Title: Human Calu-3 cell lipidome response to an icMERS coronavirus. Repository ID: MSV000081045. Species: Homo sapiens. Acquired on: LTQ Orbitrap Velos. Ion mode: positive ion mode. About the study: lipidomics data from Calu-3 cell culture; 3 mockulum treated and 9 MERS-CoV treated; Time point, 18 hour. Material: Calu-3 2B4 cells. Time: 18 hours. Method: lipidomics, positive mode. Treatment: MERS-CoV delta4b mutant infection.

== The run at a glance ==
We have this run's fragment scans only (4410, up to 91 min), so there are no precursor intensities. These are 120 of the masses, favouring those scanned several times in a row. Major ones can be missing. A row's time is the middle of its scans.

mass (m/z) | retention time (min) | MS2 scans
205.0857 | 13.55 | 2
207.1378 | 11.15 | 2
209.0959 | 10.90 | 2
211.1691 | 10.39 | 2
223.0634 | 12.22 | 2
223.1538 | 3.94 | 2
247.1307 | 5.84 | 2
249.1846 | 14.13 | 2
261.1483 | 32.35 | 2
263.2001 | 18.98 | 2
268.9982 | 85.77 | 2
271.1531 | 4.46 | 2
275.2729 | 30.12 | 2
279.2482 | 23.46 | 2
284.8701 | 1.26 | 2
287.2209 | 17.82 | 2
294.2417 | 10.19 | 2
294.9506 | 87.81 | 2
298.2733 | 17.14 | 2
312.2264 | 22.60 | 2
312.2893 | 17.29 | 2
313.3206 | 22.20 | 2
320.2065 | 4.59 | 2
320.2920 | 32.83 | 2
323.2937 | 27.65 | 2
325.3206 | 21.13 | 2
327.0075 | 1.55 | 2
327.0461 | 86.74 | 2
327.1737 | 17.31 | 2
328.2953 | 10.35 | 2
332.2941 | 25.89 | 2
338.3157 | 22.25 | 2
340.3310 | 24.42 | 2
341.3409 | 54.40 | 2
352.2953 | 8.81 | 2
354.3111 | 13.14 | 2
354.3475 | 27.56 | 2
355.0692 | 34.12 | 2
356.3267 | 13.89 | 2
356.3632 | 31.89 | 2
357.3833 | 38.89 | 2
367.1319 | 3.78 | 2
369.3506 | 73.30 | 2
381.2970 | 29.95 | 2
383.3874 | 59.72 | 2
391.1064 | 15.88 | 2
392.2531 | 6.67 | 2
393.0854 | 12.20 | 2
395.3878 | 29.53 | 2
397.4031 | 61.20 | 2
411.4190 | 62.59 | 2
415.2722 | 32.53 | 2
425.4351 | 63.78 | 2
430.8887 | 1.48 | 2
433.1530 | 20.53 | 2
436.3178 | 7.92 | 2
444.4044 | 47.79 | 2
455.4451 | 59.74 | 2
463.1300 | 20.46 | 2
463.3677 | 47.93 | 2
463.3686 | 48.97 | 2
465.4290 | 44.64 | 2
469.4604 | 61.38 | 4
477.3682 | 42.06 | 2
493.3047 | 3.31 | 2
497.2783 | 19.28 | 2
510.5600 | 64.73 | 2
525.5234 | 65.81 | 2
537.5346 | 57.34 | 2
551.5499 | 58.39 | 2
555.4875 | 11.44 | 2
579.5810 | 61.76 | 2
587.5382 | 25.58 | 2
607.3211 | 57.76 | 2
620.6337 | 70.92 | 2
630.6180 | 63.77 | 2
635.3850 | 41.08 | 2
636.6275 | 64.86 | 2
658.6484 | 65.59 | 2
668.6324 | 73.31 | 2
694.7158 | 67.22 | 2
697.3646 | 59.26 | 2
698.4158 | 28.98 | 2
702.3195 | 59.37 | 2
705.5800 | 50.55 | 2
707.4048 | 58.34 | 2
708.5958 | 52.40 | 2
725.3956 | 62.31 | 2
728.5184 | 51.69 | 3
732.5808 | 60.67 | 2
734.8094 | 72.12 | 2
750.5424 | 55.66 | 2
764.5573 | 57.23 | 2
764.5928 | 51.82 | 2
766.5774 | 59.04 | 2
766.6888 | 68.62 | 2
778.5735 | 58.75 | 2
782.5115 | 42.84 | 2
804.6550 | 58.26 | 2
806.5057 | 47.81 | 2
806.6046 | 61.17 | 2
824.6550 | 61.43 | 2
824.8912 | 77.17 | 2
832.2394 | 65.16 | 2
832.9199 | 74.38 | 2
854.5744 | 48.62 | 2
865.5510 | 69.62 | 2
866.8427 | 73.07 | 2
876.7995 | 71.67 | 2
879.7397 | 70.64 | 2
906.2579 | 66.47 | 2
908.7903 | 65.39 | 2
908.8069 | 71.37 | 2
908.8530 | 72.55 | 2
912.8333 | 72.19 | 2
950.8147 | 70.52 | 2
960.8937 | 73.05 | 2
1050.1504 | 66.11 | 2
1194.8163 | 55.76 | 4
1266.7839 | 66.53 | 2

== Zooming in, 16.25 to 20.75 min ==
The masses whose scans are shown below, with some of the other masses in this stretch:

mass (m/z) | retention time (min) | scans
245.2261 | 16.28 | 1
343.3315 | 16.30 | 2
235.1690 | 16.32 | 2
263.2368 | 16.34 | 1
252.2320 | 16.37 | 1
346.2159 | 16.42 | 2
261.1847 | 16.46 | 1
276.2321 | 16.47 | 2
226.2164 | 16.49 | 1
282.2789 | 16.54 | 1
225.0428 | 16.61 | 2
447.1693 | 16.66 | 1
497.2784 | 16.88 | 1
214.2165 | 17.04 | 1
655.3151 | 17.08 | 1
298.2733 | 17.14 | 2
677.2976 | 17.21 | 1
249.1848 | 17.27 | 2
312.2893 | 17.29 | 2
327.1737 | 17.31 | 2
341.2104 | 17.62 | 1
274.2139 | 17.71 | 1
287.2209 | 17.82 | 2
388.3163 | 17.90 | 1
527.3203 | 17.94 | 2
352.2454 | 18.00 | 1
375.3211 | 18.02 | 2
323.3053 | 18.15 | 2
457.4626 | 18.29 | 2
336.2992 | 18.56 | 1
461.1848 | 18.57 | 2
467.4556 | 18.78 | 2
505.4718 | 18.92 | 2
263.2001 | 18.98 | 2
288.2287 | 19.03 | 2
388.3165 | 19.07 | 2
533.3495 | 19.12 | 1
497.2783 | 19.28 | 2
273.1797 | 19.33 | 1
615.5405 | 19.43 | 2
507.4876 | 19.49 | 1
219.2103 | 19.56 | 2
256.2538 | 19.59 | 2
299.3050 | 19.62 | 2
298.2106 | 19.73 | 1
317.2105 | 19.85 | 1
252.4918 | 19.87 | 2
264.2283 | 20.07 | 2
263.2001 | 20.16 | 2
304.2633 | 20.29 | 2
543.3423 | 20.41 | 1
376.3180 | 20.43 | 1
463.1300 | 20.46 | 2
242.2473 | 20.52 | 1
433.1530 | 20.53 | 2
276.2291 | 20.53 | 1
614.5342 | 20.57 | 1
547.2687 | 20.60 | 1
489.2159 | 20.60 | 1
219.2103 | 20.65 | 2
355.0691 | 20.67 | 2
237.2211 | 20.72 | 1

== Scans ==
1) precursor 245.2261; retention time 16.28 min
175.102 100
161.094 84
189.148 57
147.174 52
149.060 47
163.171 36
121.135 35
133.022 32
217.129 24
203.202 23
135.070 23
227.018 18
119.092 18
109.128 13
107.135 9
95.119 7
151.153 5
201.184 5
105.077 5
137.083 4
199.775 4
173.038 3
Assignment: Composition C18H29+; not identified further. This scan alone may not settle the call. Some main peaks are unassigned, so the spectrum may be mixed.

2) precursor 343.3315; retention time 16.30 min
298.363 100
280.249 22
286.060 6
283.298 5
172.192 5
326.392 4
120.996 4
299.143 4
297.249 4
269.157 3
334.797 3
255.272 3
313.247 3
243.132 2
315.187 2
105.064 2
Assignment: Ion formula probably C20H43N2O2+. This scan alone may not settle the call. Some main peaks are unassigned, so the spectrum may be mixed.

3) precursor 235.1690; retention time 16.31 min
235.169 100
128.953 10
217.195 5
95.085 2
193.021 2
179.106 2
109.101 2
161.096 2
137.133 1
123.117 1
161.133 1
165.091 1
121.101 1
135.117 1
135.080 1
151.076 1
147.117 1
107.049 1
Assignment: Losses from the precursor: C4H8 to 179.106. Assigned product ions: 179.106 C11H15O2+, 161.096 C11H13O+, 137.133 C10H17+, 123.117 C9H15+, 109.101 C8H13+, 95.085 C7H11+. Likely formula C15H22O2 ([M+H]+, ion C15H23O2+).

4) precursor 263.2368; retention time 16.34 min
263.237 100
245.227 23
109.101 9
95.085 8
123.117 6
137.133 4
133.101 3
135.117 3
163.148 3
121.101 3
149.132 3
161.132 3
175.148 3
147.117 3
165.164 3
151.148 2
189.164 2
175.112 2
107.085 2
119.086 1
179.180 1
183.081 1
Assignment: Fragments: 245.227 C18H29+, 137.133 C10H17+, 133.101 C10H13+, 123.117 C9H15+, 109.101 C8H13+, 95.085 C7H11+. Composition C18H31O+; not identified further. Estimated probability 1.00. Class: Fatty Acyls.

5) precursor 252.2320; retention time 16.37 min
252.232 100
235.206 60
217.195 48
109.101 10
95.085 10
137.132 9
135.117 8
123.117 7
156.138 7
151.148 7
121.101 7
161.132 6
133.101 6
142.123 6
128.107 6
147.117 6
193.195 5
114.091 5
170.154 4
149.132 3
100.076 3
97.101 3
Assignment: Losses from the precursor: NH3 to 235.206, H2O + NH3 to 217.195. Assigned product ions: 235.206 C16H27O+, 217.195 C16H25+, 137.132 C10H17+, 135.117 C10H15+, 109.101 C8H13+, 95.085 C7H11+. Likely formula C16H29NO ([M+H]+, ion C16H30NO+). Estimated probability 0.85. Class: Fatty Acyls.

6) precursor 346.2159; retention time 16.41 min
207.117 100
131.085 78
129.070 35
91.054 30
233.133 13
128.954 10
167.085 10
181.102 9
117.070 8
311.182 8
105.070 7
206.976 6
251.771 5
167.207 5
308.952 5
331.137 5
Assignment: Fragments: 207.117 C16H15+, 131.085 C10H11+. Ion formula probably C24H28NO+. Estimated probability 0.82.

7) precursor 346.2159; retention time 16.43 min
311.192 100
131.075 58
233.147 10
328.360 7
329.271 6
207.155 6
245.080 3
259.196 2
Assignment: Ion formula probably C24H28NO+. This scan alone may not settle the call. Some main peaks are unassigned, so the spectrum may be mixed.

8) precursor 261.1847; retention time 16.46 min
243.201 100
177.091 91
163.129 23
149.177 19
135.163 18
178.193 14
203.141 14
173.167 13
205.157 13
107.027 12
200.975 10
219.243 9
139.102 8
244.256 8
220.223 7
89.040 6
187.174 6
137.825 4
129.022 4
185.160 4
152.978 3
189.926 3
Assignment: Composition C17H25O2+; not identified further. This scan alone may not settle the call. Some main peaks are unassigned, so the spectrum may be mixed.

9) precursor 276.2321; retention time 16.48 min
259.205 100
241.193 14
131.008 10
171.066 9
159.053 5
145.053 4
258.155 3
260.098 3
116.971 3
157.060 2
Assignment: Losses from the precursor: NH3 to 259.205. Composition C18H30NO+; not identified further. This scan alone may not settle the call. Estimated probability 0.97.

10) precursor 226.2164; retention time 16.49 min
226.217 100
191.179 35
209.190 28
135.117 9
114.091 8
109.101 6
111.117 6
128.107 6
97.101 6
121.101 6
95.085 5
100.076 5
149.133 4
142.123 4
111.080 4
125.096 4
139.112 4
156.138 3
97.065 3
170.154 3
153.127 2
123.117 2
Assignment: Assigned product ions: 209.190 C14H25O+, 191.179 C14H23+. Composition C14H28NO+; not identified further. Estimated probability 0.92. Class: Fatty Acyls.

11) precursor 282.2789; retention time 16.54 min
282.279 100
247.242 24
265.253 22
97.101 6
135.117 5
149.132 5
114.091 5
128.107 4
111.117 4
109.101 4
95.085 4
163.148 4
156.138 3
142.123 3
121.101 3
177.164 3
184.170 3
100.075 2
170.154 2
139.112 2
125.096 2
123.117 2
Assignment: Losses from the precursor: NH3 to 265.253, H2O + NH3 to 247.242. Peaks explained: 265.253 C18H33O+, 247.242 C18H31+, 149.132 C11H17+, 135.117 C10H15+, 114.091 C6H12NO+, 97.101 C7H13+. Tentatively the lipid FA 18:1 amide (C18H35NO, [M+H]+). Estimated probability 0.61.

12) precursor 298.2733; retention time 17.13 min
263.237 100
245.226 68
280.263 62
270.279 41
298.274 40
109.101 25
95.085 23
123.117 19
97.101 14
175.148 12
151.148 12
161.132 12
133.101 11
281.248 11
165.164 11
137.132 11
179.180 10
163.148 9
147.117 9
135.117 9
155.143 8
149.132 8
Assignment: Assigned ions: 263.237 C18H31O+, 245.226 C18H29+. Composition C18H36NO2+; not identified further. Estimated probability 1.00. Class: Fatty Acyls.

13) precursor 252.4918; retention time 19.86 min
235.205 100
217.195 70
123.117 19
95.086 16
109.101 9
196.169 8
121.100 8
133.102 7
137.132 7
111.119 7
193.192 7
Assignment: No formula scored well. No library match.

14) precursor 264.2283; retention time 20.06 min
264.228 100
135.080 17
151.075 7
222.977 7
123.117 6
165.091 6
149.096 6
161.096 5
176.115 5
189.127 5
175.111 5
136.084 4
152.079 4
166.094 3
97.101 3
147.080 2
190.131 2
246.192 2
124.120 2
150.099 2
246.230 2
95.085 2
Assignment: Low-mass fragments fit 97.101 C7H13+. No formula scored well. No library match.

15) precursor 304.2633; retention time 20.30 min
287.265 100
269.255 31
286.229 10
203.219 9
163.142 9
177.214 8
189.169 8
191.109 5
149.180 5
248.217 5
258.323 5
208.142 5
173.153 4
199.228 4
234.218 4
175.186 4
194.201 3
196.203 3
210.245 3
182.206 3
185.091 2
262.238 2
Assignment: Ion formula probably C20H34NO+. Some main peaks are unassigned, so the spectrum may be mixed.

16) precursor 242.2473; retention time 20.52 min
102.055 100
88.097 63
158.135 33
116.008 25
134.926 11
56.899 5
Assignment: Ion formula probably C15H32NO+. This scan alone may not settle the call. Some main peaks are unassigned, so the spectrum may be mixed.

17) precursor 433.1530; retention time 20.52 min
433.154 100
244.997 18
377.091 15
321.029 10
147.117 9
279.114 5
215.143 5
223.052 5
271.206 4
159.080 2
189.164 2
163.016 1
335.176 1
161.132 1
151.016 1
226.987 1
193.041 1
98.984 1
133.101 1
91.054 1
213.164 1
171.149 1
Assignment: Losses from the precursor: C4H8 to 377.091. Low-mass fragments fit 161.132 C12H17+, 147.117 C11H15+. Formula candidates: C24H27NaO4P+, score 0.16. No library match.

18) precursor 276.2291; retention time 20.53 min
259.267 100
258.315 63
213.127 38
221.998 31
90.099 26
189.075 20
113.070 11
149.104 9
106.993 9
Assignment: Composition C16H31NNaO+; not identified further. Another ion of the same compound would help confirm this. Some main peaks are unassigned, so the spectrum may be mixed.

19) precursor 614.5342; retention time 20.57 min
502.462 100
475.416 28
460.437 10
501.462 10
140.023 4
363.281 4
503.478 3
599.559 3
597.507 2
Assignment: Likely inorganic or metal-containing ion. This scan alone may not settle the call. Estimated probability 0.78.

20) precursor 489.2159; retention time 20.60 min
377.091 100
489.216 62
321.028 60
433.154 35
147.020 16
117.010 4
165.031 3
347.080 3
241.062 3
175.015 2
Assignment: Losses from the precursor: C4H8 to 433.154. Formula candidates: C23H39O7P2+, score 0.39; C28H35NaO4P+, score 0.10. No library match.

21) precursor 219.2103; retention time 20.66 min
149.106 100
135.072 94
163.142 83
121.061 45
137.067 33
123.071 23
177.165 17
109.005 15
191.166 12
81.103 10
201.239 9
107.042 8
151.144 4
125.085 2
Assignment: Composition C16H27+; not identified further. This scan alone may not settle the call. Some main peaks are unassigned, so the spectrum may be mixed.

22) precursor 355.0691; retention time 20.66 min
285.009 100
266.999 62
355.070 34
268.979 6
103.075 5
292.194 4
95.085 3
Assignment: Likely siloxane background ion. Estimated probability 0.95.

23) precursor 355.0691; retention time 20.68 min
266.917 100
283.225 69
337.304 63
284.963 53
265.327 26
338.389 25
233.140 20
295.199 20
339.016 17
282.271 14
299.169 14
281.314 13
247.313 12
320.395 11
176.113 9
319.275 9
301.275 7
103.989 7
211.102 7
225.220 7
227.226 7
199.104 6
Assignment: Likely siloxane background ion. This scan alone may not settle the call. Estimated probability 0.93.

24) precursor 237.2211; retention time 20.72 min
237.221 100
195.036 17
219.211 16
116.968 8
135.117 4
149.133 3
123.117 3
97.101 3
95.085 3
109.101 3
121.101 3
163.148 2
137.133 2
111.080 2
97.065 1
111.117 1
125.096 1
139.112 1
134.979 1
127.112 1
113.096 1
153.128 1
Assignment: Losses from the precursor: H2O to 219.211. Assigned product ions: 219.211 C16H27+, 149.133 C11H17+, 135.117 C10H15+, 123.117 C9H15+. Composition C16H29O+; not identified further. Estimated probability 0.99.

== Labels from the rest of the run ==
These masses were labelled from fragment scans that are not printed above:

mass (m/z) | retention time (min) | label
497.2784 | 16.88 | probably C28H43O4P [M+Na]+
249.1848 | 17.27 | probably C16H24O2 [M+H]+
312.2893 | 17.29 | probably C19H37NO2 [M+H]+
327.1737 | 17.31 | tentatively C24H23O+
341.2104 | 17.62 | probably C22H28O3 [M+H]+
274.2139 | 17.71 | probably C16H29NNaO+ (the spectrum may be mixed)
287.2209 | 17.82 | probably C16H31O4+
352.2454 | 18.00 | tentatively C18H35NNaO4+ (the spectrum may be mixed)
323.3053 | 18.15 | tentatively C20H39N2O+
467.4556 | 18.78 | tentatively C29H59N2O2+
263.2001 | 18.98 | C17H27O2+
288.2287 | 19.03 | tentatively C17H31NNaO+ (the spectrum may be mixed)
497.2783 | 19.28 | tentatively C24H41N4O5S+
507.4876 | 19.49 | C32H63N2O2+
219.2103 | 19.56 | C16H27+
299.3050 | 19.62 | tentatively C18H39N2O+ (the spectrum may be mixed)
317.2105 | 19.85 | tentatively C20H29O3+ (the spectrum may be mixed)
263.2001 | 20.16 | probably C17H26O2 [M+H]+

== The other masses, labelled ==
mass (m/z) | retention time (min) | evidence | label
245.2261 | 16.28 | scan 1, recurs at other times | probably C18H29+ (the spectrum may be mixed) (perhaps background, or a peak's tail)
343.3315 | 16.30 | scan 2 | tentatively C20H43N2O2+ (the spectrum may be mixed)
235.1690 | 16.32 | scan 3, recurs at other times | probably C15H22O2 [M+H]+ (perhaps background, or a peak's tail)
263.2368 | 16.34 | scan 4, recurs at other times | C18H31O+ (perhaps background, or a peak's tail)
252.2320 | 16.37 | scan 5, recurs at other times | probably C16H29NO [M+H]+ (perhaps background, or a peak's tail)
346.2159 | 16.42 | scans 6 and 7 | tentatively C24H28NO+
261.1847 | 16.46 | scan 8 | probably C17H25O2+ (the spectrum may be mixed)
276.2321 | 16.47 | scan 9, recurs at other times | probably C18H30NO+ (perhaps background, or a peak's tail)
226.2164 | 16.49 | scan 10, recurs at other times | C14H28NO+ (perhaps background, or a peak's tail)
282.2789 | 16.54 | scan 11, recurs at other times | tentatively FA 18:1 amide, C18H35NO [M+H]+, usually a lab contaminant (perhaps background, or a peak's tail)
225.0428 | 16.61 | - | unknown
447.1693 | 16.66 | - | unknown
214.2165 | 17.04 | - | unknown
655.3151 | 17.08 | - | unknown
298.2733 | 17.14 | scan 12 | C18H36NO2+
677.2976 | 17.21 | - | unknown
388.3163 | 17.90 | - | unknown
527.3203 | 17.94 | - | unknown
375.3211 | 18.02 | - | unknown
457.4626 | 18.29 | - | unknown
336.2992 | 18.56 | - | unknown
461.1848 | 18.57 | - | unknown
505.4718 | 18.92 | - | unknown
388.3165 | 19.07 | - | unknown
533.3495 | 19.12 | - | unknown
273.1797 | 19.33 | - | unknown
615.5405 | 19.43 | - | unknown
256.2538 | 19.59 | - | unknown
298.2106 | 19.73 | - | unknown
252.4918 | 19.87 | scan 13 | unknown
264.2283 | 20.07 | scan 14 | unknown
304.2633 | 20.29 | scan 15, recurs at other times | tentatively C20H34NO+ (the spectrum may be mixed) (perhaps background, or a peak's tail)
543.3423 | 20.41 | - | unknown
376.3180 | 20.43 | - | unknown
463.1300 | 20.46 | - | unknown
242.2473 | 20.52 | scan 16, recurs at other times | tentatively C15H32NO+ (the spectrum may be mixed) (perhaps background, or a peak's tail)
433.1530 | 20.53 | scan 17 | unknown
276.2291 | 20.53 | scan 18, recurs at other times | probably C16H31NNaO+ (the spectrum may be mixed) (perhaps background, or a peak's tail)
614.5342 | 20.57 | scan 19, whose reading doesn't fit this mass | unknown
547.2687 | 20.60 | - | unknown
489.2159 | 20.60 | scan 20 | unknown
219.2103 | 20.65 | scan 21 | probably C16H27+ (the spectrum may be mixed)
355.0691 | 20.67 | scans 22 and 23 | probably a siloxane background ion
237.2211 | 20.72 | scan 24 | C16H29O+